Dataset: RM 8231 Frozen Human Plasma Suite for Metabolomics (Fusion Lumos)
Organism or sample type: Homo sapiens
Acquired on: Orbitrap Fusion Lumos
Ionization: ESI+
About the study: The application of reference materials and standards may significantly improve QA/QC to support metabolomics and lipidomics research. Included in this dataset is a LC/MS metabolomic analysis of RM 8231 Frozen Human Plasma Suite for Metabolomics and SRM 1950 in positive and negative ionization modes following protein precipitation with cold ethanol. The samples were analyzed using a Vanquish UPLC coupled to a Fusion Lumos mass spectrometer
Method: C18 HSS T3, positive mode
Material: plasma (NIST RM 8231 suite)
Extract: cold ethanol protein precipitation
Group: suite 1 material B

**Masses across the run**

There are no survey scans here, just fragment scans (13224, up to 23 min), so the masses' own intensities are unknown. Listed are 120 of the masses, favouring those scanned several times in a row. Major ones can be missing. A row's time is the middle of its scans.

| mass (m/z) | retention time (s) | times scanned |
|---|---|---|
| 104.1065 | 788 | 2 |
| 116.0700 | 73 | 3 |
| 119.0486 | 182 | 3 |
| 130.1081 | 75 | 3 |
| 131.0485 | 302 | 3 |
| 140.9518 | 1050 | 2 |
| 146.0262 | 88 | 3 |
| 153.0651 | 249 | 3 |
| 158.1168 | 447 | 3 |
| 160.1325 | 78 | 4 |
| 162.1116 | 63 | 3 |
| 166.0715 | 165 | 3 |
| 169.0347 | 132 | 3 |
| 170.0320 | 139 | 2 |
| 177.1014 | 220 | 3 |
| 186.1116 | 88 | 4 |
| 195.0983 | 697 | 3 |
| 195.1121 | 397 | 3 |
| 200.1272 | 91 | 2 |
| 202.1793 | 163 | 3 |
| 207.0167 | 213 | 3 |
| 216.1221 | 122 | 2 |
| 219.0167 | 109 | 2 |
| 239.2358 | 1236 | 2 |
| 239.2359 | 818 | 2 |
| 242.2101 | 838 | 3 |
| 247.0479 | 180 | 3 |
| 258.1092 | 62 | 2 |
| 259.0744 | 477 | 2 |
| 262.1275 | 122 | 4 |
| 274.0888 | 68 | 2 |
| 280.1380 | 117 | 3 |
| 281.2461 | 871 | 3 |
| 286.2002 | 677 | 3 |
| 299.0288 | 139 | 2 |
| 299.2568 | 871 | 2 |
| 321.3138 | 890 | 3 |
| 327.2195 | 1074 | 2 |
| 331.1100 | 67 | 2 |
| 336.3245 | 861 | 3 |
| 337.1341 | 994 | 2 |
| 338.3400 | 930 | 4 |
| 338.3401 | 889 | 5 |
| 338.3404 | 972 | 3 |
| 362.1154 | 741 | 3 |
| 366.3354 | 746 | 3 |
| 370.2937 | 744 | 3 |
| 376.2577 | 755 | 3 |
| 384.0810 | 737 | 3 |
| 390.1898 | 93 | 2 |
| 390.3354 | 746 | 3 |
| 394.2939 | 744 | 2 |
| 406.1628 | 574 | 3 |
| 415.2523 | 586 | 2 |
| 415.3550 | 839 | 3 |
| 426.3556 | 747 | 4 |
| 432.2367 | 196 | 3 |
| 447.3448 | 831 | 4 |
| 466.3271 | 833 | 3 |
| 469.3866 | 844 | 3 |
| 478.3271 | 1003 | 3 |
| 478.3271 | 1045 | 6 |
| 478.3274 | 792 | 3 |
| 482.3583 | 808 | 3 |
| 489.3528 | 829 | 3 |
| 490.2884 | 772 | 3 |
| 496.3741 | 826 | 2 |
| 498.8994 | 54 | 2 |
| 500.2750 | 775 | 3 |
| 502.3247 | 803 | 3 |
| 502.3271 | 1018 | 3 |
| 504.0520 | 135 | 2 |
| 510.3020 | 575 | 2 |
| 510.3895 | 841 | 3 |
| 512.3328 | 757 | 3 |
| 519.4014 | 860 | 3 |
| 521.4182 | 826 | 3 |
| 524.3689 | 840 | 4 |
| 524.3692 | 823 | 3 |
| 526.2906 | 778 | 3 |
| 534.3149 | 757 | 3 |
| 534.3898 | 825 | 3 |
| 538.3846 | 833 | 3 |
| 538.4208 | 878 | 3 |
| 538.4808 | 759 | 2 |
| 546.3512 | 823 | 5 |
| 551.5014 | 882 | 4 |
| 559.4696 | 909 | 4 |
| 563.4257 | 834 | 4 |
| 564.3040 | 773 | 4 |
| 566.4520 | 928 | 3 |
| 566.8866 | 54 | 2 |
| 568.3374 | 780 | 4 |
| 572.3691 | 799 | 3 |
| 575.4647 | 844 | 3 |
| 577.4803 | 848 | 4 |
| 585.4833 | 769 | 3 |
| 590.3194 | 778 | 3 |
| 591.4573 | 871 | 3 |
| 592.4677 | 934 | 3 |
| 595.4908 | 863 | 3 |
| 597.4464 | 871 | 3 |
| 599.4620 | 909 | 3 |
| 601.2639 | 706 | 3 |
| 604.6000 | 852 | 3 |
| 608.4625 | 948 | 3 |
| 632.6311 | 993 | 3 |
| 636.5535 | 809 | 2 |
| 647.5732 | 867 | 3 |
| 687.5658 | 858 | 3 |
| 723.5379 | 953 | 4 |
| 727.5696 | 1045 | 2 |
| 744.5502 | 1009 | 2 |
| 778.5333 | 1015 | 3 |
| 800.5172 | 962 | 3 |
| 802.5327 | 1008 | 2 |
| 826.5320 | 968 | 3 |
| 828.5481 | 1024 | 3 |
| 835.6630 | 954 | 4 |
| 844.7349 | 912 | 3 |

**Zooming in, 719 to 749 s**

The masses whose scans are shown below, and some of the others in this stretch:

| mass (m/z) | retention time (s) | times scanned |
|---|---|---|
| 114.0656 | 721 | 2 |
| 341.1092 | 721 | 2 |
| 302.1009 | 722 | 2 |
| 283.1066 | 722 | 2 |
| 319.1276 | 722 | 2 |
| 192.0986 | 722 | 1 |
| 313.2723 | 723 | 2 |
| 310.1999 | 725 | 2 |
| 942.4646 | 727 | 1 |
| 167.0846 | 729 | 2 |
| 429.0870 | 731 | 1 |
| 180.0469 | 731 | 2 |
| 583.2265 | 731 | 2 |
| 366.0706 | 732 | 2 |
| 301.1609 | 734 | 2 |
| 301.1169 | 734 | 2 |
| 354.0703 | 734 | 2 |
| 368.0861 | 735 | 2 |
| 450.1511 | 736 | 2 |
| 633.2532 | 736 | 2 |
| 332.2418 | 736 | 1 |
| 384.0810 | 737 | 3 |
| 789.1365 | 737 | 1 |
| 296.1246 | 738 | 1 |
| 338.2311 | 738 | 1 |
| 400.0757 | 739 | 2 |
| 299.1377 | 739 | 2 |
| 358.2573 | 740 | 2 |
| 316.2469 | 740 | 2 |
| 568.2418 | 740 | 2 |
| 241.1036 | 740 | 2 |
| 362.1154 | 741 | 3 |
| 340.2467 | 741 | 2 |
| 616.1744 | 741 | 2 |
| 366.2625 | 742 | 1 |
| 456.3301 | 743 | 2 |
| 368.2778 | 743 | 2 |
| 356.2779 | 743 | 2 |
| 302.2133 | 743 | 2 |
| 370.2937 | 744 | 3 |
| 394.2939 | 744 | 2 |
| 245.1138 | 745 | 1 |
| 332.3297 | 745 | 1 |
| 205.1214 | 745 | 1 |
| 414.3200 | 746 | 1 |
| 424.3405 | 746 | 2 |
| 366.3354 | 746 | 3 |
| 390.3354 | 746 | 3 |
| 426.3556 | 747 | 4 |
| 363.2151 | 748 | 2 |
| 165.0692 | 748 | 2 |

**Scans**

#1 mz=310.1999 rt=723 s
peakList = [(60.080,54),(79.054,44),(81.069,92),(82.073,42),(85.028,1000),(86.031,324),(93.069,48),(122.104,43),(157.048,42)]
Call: Assigned product ions: 85.028 C4H5O2+, 81.069 C6H9+, 60.080 C3H10N+. Level 3: CAR 10:3 | C17H27NO4 | [M+H]+.

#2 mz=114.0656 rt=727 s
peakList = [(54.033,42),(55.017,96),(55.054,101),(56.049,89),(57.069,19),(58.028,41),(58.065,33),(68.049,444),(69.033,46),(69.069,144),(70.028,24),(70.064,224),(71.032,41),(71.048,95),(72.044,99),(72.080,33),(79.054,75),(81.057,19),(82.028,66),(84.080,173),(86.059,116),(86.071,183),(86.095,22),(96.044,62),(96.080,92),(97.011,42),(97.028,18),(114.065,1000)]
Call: Mass differences fit CO to 86.071. C4H8N3O+; most likely C4H7N3O as [M+H]+. No structure assigned.

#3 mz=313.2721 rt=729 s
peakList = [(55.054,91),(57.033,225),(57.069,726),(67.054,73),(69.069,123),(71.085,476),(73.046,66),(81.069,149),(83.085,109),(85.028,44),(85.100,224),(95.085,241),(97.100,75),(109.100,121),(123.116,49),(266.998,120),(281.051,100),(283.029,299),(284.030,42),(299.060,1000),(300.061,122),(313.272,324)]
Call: Fragments with one fitting formula: 95.085 C7H11+, 85.100 C6H13+, 71.085 C5H11+, 57.069 C4H9+, 57.033 C3H5O+. No confident formula. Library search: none.

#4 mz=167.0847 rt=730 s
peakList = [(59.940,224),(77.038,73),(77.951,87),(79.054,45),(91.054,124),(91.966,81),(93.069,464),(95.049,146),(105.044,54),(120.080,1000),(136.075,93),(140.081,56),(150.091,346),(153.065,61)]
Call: No confident formula. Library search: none.

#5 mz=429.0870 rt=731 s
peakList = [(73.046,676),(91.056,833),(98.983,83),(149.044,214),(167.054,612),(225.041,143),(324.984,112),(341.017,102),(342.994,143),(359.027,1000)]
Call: Reads as siloxane background ion.

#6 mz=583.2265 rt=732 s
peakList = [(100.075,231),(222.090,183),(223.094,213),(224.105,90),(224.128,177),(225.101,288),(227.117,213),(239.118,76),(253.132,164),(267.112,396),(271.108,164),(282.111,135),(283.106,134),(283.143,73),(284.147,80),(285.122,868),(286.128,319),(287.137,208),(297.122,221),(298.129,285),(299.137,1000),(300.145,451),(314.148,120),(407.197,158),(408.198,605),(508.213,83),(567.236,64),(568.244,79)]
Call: [M+H]+ of C30H34N2O10; probably COc1ccccc1OCCNCC(COc1cccc2[nH]c3ccccc3c12)OC1OC(C(=O)O)C(O)C(O)C1O or a near isomer. A better scan would help confirm this.
Candidates for C30H34N2O10 [M+H]+, with the chance of each:
COc1ccccc1OCCNCC(COc1cccc2[nH]c3ccccc3c12)OC1OC(C(=O)O)C(O)C(O)C1O 0.42
COc1ccccc1OCCNCC(O)COc1cccc2c1c1ccccc1n2C1OC(C(=O)O)C(O)C(O)C1O (in silico) 0.04
COc1ccccc1OCCN(CC(O)COc1cccc2[nH]c3ccccc3c12)C1OC(C(=O)O)C(O)C(O)C1O 0.03
other 0.51

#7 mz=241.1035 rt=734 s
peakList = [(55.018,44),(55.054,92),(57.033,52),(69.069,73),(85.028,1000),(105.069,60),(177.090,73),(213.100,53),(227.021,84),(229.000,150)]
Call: Tentative composition C10H18NaO5+. This ion alone may not settle the call.

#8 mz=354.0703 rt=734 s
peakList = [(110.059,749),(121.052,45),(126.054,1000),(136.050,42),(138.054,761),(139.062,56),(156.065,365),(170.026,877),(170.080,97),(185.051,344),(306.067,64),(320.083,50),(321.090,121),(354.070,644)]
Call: Likely 4'-O-Demethyl pantoprazole sulfide, COc1c(CSc2nc3ccc(OC(F)F)cc3[nH]2)[nH]ccc1=O (C15H13F2N3O3S, [M+H]+). Class: Benzimidazoles.
Candidates for C15H13F2N3O3S [M+H]+, with the chance of each:
4'-O-Demethyl pantoprazole sulfide, COc1c(CSc2nc3ccc(OC(F)F)cc3[nH]2)[nH]ccc1=O 0.71
other 0.29

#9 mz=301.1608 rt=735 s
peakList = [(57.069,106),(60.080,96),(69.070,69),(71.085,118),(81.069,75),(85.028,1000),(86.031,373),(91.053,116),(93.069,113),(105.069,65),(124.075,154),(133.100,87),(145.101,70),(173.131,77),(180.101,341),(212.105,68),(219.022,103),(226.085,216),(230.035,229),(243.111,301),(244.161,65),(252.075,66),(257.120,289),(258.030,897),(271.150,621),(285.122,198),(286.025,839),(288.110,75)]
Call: Mass differences fit CH2O to 271.150. Fragments with one fitting formula: 124.075 C7H10NO+, 93.069 C7H9+, 91.053 C7H7+, 85.028 C4H5O2+, 71.085 C5H11+. No confident formula. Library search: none.

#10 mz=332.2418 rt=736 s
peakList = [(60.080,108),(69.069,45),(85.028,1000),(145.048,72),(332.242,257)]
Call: [M+H]+ of CAR 10:0;O, C17H33NO5 (rule-based lipid annotation). Only the carbons, unsaturation and extra oxygens of the chain are known.

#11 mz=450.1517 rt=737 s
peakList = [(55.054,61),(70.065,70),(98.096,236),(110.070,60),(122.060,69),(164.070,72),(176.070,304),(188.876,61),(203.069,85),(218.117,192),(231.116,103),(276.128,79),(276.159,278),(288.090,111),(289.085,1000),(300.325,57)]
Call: Fragments with one fitting formula: 110.070 C5H8N3+, 98.096 C6H12N+, 70.065 C4H8N+, 55.054 C4H7+. No confident formula. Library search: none.

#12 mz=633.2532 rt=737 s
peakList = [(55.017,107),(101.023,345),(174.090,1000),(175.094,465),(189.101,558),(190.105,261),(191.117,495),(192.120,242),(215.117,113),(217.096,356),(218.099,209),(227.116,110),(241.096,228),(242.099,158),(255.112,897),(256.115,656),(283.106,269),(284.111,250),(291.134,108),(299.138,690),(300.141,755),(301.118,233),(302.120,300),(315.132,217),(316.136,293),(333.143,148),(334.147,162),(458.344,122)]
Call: Tentative composition C33H37N4O9+. The call may need more than this one scan.

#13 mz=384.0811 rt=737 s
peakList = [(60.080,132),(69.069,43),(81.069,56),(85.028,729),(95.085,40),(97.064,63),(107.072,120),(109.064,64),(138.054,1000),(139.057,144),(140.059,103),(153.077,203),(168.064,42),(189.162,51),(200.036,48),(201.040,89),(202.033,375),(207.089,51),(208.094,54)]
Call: Fragments: 138.054 C7H8NO2+, 109.064 C7H9O+, 85.028 C4H5O2+, 60.080 C3H10N+. [M+H]+ of C16H15F2N3O4S; probably Pantoprazole, COc1ccnc(CS(=O)c2nc3cc(OC(F)F)ccc3[nH]2)c1OC or a near isomer. Class: Benzimidazoles.
Candidates for C16H15F2N3O4S [M+H]+, with the chance of each:
Pantoprazole, COc1ccnc(CS(=O)c2nc3cc(OC(F)F)ccc3[nH]2)c1OC 0.44
COc1ccnc(CS(=O)c2nc3ccc(C(O)(F)F)cc3[nH]2)c1OC 0.03
other 0.53

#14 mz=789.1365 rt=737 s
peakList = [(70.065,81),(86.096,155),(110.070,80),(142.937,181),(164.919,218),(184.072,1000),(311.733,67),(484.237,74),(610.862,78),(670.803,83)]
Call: Fragments with one fitting formula: 110.070 C5H8N3+, 86.096 C5H12N+, 70.065 C4H8N+. No confident formula. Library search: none.

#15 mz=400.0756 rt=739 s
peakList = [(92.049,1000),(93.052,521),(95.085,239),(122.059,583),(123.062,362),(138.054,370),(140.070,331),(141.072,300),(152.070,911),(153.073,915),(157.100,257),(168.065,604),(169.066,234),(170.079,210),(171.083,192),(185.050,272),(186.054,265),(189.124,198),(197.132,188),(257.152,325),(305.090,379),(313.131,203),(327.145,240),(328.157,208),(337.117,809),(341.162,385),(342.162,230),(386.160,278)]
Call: Assigned ions: 305.090 C15H14FN2O4+, 141.072 C8H13S+, 122.059 C7H8NO+, 92.049 C6H6N+. [M+H]+ of C16H15F2N3O5S; best candidate, uncertain: COc1ccnc(CS(=O)(=O)c2nc3ccc(OC(F)F)cc3[nH]2)c1OC. Class: Benzimidazoles.
Candidates for C16H15F2N3O5S [M+H]+, with the chance of each:
COc1ccnc(CS(=O)(=O)c2nc3ccc(OC(F)F)cc3[nH]2)c1OC 0.69
COc1ccnc(CS(=O)(=O)c2nc3ccccc3n2OC(F)F)c1OC 0.04
other 0.27

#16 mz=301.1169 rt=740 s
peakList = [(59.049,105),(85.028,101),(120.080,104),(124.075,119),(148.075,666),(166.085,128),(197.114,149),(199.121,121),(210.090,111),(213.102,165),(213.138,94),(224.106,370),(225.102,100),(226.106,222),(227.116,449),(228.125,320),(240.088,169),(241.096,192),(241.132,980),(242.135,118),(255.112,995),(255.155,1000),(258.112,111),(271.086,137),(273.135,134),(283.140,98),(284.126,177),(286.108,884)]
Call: Mass differences fit CH2O2 to 255.112, C2H2O3 to 227.116. Tentative composition C16H17N2O4+.

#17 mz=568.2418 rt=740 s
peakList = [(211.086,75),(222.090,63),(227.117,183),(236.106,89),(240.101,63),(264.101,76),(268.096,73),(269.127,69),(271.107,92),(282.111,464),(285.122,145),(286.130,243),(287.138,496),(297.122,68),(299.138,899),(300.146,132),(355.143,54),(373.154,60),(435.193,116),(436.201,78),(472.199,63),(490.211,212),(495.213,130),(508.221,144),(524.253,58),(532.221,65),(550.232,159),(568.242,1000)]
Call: Peaks explained: 495.213 C32H31O5+, 435.193 C30H27O3+, 236.106 C16H14NO+, 227.117 C14H15N2O+, 222.090 C15H12NO+, 211.086 C13H11N2O+. C33H34N3O6+; most likely C33H33N3O6 as [M+H]+. No structure assigned.

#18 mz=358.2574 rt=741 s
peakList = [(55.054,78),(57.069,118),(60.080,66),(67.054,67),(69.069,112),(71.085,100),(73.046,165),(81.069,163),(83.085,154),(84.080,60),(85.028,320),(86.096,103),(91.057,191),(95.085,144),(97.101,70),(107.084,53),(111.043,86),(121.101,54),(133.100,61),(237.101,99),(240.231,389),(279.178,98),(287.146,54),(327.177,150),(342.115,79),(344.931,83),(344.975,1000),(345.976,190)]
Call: The ion is C19H36NO5+. A better scan would help confirm this. Much of the strong signal is not assigned to this ion.

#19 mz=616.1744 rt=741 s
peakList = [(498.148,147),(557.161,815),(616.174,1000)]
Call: Tentative formulas, best first: C28H30N3O13+ 0.26. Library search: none.

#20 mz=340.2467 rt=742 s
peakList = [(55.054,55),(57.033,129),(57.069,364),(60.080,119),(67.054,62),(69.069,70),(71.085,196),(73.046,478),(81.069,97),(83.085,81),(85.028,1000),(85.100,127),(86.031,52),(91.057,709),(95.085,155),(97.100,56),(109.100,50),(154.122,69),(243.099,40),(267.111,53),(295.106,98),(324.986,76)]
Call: A weak lead: CAR 12:1;O, C19H35NO5, [M+H-H2O]+.

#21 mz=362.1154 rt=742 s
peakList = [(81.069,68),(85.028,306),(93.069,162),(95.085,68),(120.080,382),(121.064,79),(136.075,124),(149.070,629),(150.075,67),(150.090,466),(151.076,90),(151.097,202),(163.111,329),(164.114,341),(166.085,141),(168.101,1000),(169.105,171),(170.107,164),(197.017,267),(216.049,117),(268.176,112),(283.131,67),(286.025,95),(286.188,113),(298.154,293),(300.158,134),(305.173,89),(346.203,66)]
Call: Fragments: 168.101 C9H14NO2+, 150.090 C9H12NO+, 149.070 C8H9N2O+, 120.080 C8H10N+. [M+H]+ of C17H19N3O4S; best candidate, uncertain: Omeprazole sulfone, COc1ccc2nc(S(=O)(=O)Cc3ncc(C)c(OC)c3C)[nH]c2c1.
Candidates for C17H19N3O4S [M+H]+, with the chance of each:
Omeprazole sulfone, COc1ccc2nc(S(=O)(=O)Cc3ncc(C)c(OC)c3C)[nH]c2c1 0.54
COc1ccc2[nH]c(S(=O)Cc3ncc(C)c(OC)c3C)nc2c1O 0.04
other 0.42

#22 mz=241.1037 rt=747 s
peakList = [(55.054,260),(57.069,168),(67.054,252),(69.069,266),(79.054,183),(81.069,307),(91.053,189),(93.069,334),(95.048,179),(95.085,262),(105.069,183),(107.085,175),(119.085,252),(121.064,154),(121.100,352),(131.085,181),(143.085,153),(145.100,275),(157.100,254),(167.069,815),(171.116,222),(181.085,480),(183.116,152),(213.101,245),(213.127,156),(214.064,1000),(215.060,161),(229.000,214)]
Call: Fragments with one fitting formula: 167.069 C9H11O3+, 95.085 C7H11+, 81.069 C6H9+, 69.069 C5H9+, 55.054 C4H7+. No confident formula. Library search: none.

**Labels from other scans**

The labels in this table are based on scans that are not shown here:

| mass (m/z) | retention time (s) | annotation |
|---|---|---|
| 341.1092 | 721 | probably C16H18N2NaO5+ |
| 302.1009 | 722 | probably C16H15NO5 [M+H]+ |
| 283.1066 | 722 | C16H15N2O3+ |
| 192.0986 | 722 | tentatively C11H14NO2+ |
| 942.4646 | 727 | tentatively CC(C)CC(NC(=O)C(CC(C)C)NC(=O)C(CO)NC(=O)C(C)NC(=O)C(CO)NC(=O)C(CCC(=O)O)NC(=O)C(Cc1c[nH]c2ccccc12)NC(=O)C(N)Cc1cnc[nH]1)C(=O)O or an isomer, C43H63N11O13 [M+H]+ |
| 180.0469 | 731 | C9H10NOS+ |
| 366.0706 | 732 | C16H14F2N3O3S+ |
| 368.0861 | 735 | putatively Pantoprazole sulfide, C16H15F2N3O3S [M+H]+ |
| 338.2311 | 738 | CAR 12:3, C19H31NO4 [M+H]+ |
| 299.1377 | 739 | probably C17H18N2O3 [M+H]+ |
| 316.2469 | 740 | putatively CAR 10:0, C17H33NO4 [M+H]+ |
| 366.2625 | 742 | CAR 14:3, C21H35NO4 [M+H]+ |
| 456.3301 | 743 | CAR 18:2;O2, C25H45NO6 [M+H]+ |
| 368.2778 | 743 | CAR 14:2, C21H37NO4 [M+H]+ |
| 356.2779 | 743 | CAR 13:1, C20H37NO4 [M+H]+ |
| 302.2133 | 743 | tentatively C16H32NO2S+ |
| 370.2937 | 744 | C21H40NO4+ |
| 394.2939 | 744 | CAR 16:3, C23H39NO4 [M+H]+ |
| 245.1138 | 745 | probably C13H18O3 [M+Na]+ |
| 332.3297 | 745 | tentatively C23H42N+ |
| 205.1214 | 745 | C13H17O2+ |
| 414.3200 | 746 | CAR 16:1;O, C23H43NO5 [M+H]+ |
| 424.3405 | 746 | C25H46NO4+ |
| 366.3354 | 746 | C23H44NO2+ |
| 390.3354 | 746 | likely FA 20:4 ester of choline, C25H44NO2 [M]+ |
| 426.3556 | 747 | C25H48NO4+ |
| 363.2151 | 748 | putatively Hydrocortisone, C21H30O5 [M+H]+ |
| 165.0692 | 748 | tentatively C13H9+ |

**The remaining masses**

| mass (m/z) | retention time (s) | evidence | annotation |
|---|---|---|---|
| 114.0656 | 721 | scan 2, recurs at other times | probably C4H7N3O [M+H]+ (perhaps background, or a peak's tail) |
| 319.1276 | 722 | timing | probably [M+NH4]+ of the molecule that gives 302.1009 (C16H15NO5) |
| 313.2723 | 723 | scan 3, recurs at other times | unassigned (perhaps background, or a peak's tail) |
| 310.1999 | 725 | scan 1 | CAR 10:3, C17H27NO4 [M+H]+ |
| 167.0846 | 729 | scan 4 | unassigned |
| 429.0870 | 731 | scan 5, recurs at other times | probably a siloxane background ion (perhaps background, or a peak's tail) |
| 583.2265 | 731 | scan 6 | likely COc1ccccc1OCCNCC(COc1cccc2[nH]c3ccccc3c12)OC1OC(C(=O)O)C(O)C(O)C1O or an isomer, C30H34N2O10 [M+H]+ |
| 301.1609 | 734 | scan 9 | unassigned |
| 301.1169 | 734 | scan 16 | tentatively C16H17N2O4+ |
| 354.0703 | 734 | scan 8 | likely 4'-O-Demethyl pantoprazole sulfide, C15H13F2N3O3S [M+H]+ |
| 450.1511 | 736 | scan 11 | unassigned |
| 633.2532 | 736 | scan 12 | tentatively C33H37N4O9+ |
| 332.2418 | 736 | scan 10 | CAR 10:0;O, C17H33NO5 [M+H]+ |
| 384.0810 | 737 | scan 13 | likely Pantoprazole or an isomer, C16H15F2N3O4S [M+H]+ |
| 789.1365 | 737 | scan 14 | unassigned |
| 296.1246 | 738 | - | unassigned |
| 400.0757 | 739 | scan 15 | tentatively COc1ccnc(CS(=O)(=O)c2nc3ccc(OC(F)F)cc3[nH]2)c1OC, C16H15F2N3O5S [M+H]+ |
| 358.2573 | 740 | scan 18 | probably C19H36NO5+ (the spectrum may be mixed) |
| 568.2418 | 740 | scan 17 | probably C33H33N3O6 [M+H]+ |
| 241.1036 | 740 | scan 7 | tentatively C10H18NaO5+ |
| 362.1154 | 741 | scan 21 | tentatively Omeprazole sulfone, C17H19N3O4S [M+H]+ |
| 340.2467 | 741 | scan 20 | tentatively CAR 12:1;O, C19H35NO5 [M+H-H2O]+ |
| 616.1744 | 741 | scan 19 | unassigned |

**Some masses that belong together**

- At 722 s, 2 masses probably come from one molecule, C16H15NO5: 302.1009 [M+H]+ and 319.1276 [M+NH4]+.